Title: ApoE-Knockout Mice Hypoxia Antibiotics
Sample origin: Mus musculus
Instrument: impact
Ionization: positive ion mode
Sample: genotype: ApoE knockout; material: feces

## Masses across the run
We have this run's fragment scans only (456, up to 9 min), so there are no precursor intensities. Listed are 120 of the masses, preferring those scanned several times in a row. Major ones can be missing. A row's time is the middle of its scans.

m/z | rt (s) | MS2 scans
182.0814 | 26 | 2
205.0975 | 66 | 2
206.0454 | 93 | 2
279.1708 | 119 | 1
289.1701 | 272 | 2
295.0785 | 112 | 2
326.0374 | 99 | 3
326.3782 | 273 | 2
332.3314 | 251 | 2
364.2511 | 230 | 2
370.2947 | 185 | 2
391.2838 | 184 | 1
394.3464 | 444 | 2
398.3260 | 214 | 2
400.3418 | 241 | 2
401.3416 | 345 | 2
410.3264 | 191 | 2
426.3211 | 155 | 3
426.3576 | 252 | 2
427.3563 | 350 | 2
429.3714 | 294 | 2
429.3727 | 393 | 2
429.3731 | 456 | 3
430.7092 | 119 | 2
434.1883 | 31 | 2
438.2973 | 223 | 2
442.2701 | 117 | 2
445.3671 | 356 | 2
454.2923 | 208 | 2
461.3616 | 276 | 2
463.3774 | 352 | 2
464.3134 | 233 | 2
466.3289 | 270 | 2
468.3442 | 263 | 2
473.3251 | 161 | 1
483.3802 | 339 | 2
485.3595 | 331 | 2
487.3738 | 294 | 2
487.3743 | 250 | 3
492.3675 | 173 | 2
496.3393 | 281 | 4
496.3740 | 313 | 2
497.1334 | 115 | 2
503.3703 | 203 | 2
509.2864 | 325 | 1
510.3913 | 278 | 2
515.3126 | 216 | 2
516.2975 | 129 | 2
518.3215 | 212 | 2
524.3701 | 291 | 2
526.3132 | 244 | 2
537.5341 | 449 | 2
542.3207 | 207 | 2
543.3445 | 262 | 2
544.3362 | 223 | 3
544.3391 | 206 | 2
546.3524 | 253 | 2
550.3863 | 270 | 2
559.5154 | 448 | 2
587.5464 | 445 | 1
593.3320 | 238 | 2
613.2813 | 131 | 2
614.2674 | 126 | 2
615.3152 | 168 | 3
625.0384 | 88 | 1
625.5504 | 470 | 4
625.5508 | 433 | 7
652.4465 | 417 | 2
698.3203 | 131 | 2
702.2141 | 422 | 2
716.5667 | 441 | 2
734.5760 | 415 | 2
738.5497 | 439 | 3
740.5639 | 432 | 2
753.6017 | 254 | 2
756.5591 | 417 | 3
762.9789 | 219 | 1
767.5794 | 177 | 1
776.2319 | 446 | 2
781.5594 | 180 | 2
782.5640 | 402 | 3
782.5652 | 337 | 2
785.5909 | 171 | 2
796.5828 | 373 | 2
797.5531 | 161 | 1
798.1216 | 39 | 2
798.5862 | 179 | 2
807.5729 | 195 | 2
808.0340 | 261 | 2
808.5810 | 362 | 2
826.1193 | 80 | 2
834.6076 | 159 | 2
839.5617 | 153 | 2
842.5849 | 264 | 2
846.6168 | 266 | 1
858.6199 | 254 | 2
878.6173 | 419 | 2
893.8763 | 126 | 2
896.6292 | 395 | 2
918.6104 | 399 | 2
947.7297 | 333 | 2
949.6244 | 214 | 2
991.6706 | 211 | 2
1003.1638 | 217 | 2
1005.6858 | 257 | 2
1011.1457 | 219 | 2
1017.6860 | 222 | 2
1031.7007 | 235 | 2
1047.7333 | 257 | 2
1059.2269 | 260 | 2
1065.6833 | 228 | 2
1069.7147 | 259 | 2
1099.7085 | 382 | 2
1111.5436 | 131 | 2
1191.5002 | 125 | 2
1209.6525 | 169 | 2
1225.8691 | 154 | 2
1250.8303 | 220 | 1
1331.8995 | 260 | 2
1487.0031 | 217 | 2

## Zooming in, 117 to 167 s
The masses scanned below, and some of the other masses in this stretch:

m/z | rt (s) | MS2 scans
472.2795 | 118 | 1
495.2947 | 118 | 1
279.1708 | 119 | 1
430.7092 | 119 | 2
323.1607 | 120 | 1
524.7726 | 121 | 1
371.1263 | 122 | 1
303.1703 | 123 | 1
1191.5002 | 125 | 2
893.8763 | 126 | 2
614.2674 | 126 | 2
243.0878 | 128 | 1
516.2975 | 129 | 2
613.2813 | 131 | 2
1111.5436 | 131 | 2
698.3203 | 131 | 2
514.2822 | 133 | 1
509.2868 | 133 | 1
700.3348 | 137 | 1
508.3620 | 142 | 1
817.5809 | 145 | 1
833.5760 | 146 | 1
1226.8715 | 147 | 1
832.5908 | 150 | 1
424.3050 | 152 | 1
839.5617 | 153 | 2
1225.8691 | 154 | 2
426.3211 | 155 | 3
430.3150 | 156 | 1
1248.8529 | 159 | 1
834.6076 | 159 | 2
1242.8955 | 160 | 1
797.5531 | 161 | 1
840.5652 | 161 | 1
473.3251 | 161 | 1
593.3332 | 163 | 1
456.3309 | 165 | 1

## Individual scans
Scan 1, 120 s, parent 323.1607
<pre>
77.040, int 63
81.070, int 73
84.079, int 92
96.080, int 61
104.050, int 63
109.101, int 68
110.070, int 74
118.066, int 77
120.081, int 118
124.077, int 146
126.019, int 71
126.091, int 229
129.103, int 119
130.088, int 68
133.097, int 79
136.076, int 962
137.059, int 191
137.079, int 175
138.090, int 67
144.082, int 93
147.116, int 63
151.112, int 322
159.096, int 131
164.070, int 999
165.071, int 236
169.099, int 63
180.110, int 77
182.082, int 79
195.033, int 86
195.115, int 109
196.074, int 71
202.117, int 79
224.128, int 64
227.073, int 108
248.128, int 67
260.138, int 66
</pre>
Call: Likely formula C16H22N2O5 ([M+H]+, ion C16H23N2O5+). This scan alone may not settle the call. Estimated probability 0.76.
Peak formulas, by exact mass:
  77.040 C6H5+
  81.070 C6H9+
  104.050 C7H6N+
  109.101 C8H13+
  118.066 C8H8N+
  120.081 C8H10N+
  126.019 C5H4NO3+
  126.091 C7H12NO+
  129.103 C6H13N2O+
  133.097 C5H13N2O2+
  136.076 C8H10NO+
  137.059 C8H9O2+
  151.112 C10H15O+
  164.070 C9H10NO2+
  182.082 C9H12NO3+
  224.128 C12H18NO3+ (loss of C4H5NO2)
  248.128 C14H18NO3+ (loss of C2H5NO2)

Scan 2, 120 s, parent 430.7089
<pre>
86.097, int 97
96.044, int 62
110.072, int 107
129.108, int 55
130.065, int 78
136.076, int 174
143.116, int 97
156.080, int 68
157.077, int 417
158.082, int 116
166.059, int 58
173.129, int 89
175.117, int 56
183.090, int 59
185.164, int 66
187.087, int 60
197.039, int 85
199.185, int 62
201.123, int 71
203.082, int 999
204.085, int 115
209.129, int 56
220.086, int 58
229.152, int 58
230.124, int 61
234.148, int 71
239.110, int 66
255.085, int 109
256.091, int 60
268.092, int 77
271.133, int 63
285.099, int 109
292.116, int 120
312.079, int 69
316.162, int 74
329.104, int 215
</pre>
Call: Low-mass fragments fit 130.065 C9H8N+, 86.097 C5H12N+. No formula scored well. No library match.

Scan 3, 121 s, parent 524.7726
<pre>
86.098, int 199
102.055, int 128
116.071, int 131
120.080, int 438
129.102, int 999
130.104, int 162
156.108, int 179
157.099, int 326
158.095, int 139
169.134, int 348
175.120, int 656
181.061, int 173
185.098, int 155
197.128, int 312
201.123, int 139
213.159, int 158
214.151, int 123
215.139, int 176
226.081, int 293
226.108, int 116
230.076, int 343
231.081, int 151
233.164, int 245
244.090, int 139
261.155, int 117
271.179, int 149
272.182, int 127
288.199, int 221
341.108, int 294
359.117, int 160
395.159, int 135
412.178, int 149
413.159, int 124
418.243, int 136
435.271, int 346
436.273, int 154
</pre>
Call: Low-mass fragments fit 116.071 C5H10NO2+, 102.055 C4H8NO2+. No formula scored well. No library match.

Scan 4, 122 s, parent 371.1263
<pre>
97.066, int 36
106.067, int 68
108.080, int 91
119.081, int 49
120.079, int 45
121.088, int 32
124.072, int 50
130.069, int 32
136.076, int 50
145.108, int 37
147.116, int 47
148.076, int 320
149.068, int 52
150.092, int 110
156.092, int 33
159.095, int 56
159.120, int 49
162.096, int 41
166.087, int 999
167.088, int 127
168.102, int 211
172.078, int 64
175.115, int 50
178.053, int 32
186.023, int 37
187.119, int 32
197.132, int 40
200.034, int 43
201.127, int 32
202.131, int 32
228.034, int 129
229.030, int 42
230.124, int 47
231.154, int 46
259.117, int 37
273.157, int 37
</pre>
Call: Low-mass fragments fit 150.092 C9H12NO+, 108.080 C7H10N+. Candidate ion formulas, none certain: C16H23N2O6S+, score 0.19. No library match.

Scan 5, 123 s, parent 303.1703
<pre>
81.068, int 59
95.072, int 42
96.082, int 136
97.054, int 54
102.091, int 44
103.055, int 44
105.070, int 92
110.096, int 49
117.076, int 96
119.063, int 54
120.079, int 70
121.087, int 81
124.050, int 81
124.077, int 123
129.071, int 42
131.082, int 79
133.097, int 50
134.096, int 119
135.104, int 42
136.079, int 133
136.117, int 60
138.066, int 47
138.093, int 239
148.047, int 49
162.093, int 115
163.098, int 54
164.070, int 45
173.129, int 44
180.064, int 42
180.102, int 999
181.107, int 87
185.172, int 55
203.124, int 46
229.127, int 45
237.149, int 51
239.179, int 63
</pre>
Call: Likely formula C17H22N2O3 ([M+H]+, ion C17H23N2O3+). This scan alone may not settle the call. Estimated probability 0.77.
Peak formulas, by exact mass:
  96.082 C6H10N+
  102.091 C5H12NO+
  103.055 C8H7+
  105.070 C8H9+
  110.096 C7H12N+
  129.071 C10H9+
  131.082 C5H11N2O2+
  133.097 C5H13N2O2+
  134.096 C9H12N+
  164.070 C9H10NO2+
  173.129 C8H17N2O2+
  180.102 C10H14NO2+
  237.149 C14H21O3+ (loss of C3H2N2)

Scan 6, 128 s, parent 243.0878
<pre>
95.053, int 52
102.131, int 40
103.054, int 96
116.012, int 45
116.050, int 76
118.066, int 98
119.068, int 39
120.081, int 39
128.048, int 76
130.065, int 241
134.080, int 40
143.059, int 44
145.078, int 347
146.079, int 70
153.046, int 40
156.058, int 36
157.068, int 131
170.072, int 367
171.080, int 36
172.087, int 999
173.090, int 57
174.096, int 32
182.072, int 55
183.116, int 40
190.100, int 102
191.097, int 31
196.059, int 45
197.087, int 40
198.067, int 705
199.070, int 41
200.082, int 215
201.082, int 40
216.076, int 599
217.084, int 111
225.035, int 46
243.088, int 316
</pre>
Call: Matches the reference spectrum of lumichrome. Formula C12H10N4O2, ion [M+H]+, structure n1c2cc(C)c(C)cc2nc2[nH]c(=O)[nH]c(=O)c12.
Peak formulas, by exact mass:
  103.054 C8H7+
  118.066 C8H8N+
  130.065 C9H8N+
  170.072 C10H8N3+ (loss of C2H3NO2)
  172.087 C10H10N3+ (loss of C2HNO2)
  182.072 C11H8N3+ (loss of CH3NO2)
  198.067 C11H8N3O+ (loss of CH3NO)
  200.082 C11H10N3O+ (loss of HNCO)
  216.076 C11H10N3O2+ (loss of HCN)
  217.084 C11H11N3O2+•
  243.088 C12H11N4O2+ (precursor)

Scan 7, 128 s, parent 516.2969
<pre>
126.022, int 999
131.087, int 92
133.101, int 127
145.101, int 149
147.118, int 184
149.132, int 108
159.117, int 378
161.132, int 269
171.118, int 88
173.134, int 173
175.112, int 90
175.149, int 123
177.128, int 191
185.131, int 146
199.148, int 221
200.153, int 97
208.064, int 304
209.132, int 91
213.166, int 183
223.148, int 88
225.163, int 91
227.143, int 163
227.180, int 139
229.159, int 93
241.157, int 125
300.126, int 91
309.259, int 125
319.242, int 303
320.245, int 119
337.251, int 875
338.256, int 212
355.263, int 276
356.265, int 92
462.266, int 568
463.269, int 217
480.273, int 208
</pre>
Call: Likely formula C26H45NO7S ([M+H]+, ion C26H46NO7S+). Estimated probability 0.97.
Peak formulas, by exact mass:
  126.022 C2H8NO3S+
  133.101 C10H13+
  145.101 C11H13+
  147.118 C11H15+
  149.132 C11H17+
  159.117 C12H15+
  161.132 C12H17+
  171.118 C13H15+
  173.134 C13H17+
  175.112 C12H15O+
  175.149 C13H19+
  177.128 C12H17O+
  185.131 C14H17+
  199.148 C15H19+
  208.064 C7H14NO4S+
  209.132 C16H17+
  223.148 C17H19+
  225.163 C17H21+
  227.143 C16H19O+
  227.180 C17H23+
  229.159 C16H21O+
  241.157 C17H21O+
  300.126 C14H22NO4S+
  319.242 C24H31+
  337.251 C24H33O+
  355.263 C24H35O2+
  462.266 C26H40NO4S+ (loss of 3 H2O)

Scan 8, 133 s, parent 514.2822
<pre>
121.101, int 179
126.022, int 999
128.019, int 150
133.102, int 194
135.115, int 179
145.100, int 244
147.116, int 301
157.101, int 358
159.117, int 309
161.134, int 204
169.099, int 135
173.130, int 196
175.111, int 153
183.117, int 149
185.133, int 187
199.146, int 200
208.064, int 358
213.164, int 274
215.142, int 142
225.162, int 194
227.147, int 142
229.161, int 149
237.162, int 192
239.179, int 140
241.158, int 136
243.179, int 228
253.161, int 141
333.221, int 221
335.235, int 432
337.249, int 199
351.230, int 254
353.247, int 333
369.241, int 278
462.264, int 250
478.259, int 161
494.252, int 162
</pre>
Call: Likely formula C26H43NO7S ([M+H]+, ion C26H44NO7S+). Estimated probability 0.82.
Peak formulas, by exact mass:
  121.101 C9H13+
  126.022 C2H8NO3S+
  128.019 CH6NO6+
  133.102 C10H13+
  145.100 C11H13+
  147.116 C11H15+
  157.101 C12H13+
  159.117 C12H15+
  161.134 C12H17+
  175.111 C12H15O+
  183.117 C14H15+
  185.133 C14H17+
  208.064 C7H14NO4S+
  213.164 C16H21+
  215.142 C15H19O+
  227.147 C13H23OS+
  229.161 C13H25OS+
  239.179 C18H23+
  241.158 C17H21O+
  243.179 C14H27OS+
  333.221 C24H29O+
  335.235 C24H31O+
  351.230 C24H31O2+
  353.247 C24H33O2+
  369.241 C24H33O3+
Ranked candidates for C26H43NO7S [M+H]+:
  CC(CCC(=O)NCCS(=O)(=O)O)C1CCC2C3C(OO)C=C4CC(O)CCC4(C)C3CCC12C (in silico) 10%
  CC(CCC(=O)NCCS(=O)(=O)O)C1CCC2(O)C3C(O)CC4CC(=O)CCC4(C)C3CCC12C (in silico) 3%
  CC(CCC(=O)NCCS(=O)(=O)O)C1CCC2C3C(O)C(O)C4CC(=O)CCC4(C)C3CCC12C (in silico) 3%
  none of these 84%

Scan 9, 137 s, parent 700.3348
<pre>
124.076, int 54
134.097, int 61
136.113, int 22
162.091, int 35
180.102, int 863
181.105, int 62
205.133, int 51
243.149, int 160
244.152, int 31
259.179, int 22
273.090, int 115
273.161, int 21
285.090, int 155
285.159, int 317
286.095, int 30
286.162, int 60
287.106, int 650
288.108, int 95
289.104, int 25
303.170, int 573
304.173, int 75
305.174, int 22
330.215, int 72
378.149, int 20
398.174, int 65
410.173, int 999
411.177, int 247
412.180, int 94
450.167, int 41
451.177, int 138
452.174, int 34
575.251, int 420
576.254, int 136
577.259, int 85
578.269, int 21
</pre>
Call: Likely formula C35H49N5O8S ([M+H]+, ion C35H50N5O8S+). Estimated probability 0.92.
Peak formulas, by exact mass:
  124.076 C7H10NO+
  134.097 C9H12N+
  180.102 C10H14NO2+
  205.133 C12H17N2O+
  243.149 C15H19N2O+
  303.170 C17H23N2O3+
  575.251 C28H39N4O7S+
Ranked candidates for C35H49N5O8S [M+H]+:
  CCC1=C(C)C(Cc2[nH]c(Cc3[nH]c(CC4NC(=O)C(C)=C4CC)c(C)c3CCC(=O)O)c(CCC(=O)NCCS(=O)(=O)O)c2C)NC1=O (in silico) 6%
  CCC1=C(C)C(Cc2[nH]c(Cc3[nH]c(CC4NC(=O)C(C)=C4CC)c(C)c3CCC(=O)NCCS(=O)(=O)O)c(CCC(=O)O)c2C)NC1=O (in silico) 5%
  none of these 89%

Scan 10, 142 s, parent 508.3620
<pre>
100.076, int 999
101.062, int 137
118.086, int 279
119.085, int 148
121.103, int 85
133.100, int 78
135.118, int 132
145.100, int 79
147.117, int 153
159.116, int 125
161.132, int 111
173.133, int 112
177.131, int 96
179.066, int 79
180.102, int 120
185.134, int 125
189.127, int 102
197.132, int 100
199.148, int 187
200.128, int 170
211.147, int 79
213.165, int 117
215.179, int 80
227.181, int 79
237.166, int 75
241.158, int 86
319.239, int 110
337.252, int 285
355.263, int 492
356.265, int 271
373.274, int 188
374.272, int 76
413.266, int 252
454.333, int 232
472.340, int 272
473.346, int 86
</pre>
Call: Likely formula C29H49NO6 ([M+H]+, ion C29H50NO6+). Estimated probability 0.86. Likely class: Steroids and steroid derivatives.
Peak formulas, by exact mass:
  100.076 C5H10NO+
  118.086 C5H12NO2+
  119.085 C9H11+
  135.118 C10H15+
  147.117 C11H15+
  159.116 C12H15+
  161.132 C12H17+
  173.133 C13H17+
  180.102 C10H14NO2+
  185.134 C14H17+
  189.127 C13H17O+
  197.132 C15H17+
  199.148 C15H19+
  200.128 C10H18NO3+
  211.147 C16H19+
  213.165 C16H21+
  215.179 C16H23+
  227.181 C17H23+
  241.158 C17H21O+
  373.274 C24H37O3+
  413.266 C26H37O4+
  454.333 C29H44NO3+ (loss of 3 H2O)
  472.340 C29H46NO4+ (loss of 2 H2O)

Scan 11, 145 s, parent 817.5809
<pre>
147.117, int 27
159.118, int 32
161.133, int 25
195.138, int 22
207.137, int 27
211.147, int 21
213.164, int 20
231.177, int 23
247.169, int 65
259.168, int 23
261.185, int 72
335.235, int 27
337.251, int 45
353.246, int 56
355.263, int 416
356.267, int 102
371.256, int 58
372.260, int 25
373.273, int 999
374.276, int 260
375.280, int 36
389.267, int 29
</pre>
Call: Ion formula C48H81O10+; adduct and structure open. Estimated probability 1.00. Likely class: Steroids and steroid derivatives.
Peak formulas, by exact mass:
  247.169 C16H23O2+
  261.185 C17H25O2+
  337.251 C24H33O+
  353.246 C24H33O2+
  355.263 C24H35O2+
  371.256 C24H35O3+
  373.273 C24H37O3+

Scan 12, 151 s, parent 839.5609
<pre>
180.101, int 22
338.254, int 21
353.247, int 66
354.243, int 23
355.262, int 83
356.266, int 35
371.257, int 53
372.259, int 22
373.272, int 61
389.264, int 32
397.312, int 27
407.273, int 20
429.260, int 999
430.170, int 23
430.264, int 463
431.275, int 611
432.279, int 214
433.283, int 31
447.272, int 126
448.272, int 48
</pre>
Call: Ion formula C48H80NaO10+; adduct and structure open. Estimated probability 1.00.

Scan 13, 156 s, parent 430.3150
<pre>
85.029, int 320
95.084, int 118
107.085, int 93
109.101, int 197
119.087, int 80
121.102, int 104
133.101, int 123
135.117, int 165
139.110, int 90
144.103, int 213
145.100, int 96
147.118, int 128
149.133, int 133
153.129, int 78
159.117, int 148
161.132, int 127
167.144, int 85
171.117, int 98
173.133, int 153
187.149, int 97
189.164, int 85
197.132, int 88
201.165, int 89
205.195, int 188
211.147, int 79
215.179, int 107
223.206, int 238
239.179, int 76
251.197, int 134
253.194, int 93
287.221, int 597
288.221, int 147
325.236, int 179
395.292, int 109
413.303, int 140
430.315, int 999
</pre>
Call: Lipid: CAR 16:1;O2 (C23H43NO6, [M+H]+). Only the carbons, unsaturation and extra oxygens of the chain are known.
Peak formulas, by exact mass:
  85.029 C4H5O2+
  107.085 C8H11+
  109.101 C8H13+
  119.087 C9H11+
  121.102 C9H13+
  133.101 C10H13+
  135.117 C10H15+
  144.103 C7H14NO2+
  147.118 C11H15+
  149.133 C11H17+
  159.117 C12H15+
  161.132 C12H17+
  167.144 C11H19O+
  171.117 C13H15+
  173.133 C13H17+
  187.149 C14H19+
  189.164 C14H21+
  197.132 C15H17+
  201.165 C15H21+
  205.195 C15H25+
  211.147 C16H19+
  215.179 C16H23+
  223.206 C15H27O+
  287.221 C16H31O4+
  325.236 C19H33O4+
  430.315 C23H44NO6+ (precursor)

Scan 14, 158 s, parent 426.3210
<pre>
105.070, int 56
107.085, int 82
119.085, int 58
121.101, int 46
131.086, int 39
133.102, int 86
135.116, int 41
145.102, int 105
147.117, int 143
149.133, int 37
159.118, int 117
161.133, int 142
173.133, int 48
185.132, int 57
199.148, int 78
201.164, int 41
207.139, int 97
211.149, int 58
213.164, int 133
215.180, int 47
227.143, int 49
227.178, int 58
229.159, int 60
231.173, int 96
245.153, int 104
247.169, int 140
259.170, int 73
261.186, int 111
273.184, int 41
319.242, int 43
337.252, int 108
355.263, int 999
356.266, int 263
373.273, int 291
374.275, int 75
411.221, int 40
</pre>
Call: Tentative: cholic acid (C24H40O5, [M+NH4]+), C1(O)CC2CC(O)CCC2(C)C2CC(O)C3(C)C(C(C)CCC(=O)O)CCC3C12, or a close isomer.
Peak formulas, by exact mass:
  105.070 C8H9+
  107.085 C8H11+
  119.085 C9H11+
  121.101 C9H13+
  131.086 C10H11+
  133.102 C10H13+
  135.116 C10H15+
  145.102 C11H13+
  147.117 C11H15+
  159.118 C12H15+
  161.133 C12H17+
  173.133 C13H17+
  185.132 C14H17+
  199.148 C15H19+
  213.164 C16H21+
  227.143 C16H19O+
  227.178 C17H23+
  337.252 C24H33O+
  355.263 C24H35O2+
  373.273 C24H37O3+ (loss of 2 H2O + NH3)

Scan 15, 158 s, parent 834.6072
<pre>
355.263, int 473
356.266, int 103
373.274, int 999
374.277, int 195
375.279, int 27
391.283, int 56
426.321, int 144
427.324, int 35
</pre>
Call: Elutes with scan 14, and together they fit one molecule, C24H40O5, as [M+NH4]+ there and [2M+NH4]+ here. That would make the ion C48H84NO10+.
Peak formulas, by exact mass:
  355.263 C24H35O2+
  373.274 C24H37O3+
  391.283 C24H39O4+
  426.321 C24H44NO5+

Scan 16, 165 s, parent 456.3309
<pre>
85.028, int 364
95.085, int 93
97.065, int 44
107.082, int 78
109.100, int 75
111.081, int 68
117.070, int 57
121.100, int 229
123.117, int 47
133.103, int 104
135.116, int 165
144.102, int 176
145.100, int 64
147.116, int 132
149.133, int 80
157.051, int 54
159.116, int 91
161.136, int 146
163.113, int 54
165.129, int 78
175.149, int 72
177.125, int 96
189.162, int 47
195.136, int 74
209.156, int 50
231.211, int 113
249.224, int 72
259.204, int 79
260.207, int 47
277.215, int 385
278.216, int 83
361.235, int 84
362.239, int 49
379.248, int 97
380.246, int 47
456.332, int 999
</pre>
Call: CAR 18:2;O2, C25H45NO6, [M+H]+; acylcarnitine by its class-specific fragments.
Peak formulas, by exact mass:
  85.028 C4H5O2+
  95.085 C7H11+
  97.065 C6H9O+
  111.081 C7H11O+
  117.070 C9H9+
  121.100 C9H13+
  123.117 C9H15+
  135.116 C10H15+
  144.102 C7H14NO2+
  147.116 C11H15+
  149.133 C11H17+
  157.051 C10H7NO+•
  159.116 C12H15+
  163.113 C11H15O+
  175.149 C13H19+
  231.211 C17H27+
  277.215 C18H29O2+
  379.248 C22H35O5+
  456.332 C25H46NO6+ (precursor)

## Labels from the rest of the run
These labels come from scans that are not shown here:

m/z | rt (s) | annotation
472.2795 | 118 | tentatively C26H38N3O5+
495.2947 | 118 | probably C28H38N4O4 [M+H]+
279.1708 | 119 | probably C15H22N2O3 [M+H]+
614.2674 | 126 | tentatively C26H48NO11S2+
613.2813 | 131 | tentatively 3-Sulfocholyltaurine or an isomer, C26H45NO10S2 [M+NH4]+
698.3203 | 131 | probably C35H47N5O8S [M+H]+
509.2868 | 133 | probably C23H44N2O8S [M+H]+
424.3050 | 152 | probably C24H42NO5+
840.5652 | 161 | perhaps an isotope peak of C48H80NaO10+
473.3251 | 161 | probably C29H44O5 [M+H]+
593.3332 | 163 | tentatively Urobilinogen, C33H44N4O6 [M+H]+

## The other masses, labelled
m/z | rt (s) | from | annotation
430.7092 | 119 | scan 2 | not assigned
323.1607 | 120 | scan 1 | probably C16H22N2O5 [M+H]+
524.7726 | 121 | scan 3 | not assigned
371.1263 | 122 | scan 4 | not assigned
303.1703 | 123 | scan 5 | probably C17H22N2O3 [M+H]+
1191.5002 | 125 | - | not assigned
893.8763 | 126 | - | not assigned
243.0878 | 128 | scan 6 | putatively lumichrome, C12H10N4O2 [M+H]+
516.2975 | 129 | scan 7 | probably C26H45NO7S [M+H]+
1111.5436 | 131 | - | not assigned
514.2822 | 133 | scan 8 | probably C26H43NO7S [M+H]+
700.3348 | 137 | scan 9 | probably C35H49N5O8S [M+H]+
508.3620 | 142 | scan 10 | probably C29H49NO6 [M+H]+
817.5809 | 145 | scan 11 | C48H81O10+
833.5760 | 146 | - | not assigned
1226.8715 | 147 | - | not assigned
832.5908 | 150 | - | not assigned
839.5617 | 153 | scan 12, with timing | probably [2M+Na]+ of the molecule that gives 426.3211 (tentatively cholic acid or an isomer)
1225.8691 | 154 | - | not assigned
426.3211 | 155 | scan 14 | tentatively cholic acid or an isomer, C24H40O5 [M+NH4]+
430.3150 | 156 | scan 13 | CAR 16:1;O2, C23H43NO6 [M+H]+
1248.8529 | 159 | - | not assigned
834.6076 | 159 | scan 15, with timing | probably [2M+NH4]+ of the molecule that gives 426.3211 (tentatively cholic acid or an isomer)
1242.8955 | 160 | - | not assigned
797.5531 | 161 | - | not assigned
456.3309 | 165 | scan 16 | CAR 18:2;O2, C25H45NO6 [M+H]+

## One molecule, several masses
- At 155 s, 3 masses probably come from one molecule, tentatively cholic acid or an isomer (C24H40O5): 426.3211 [M+NH4]+, 839.5617 [2M+Na]+ and 834.6076 [2M+NH4]+.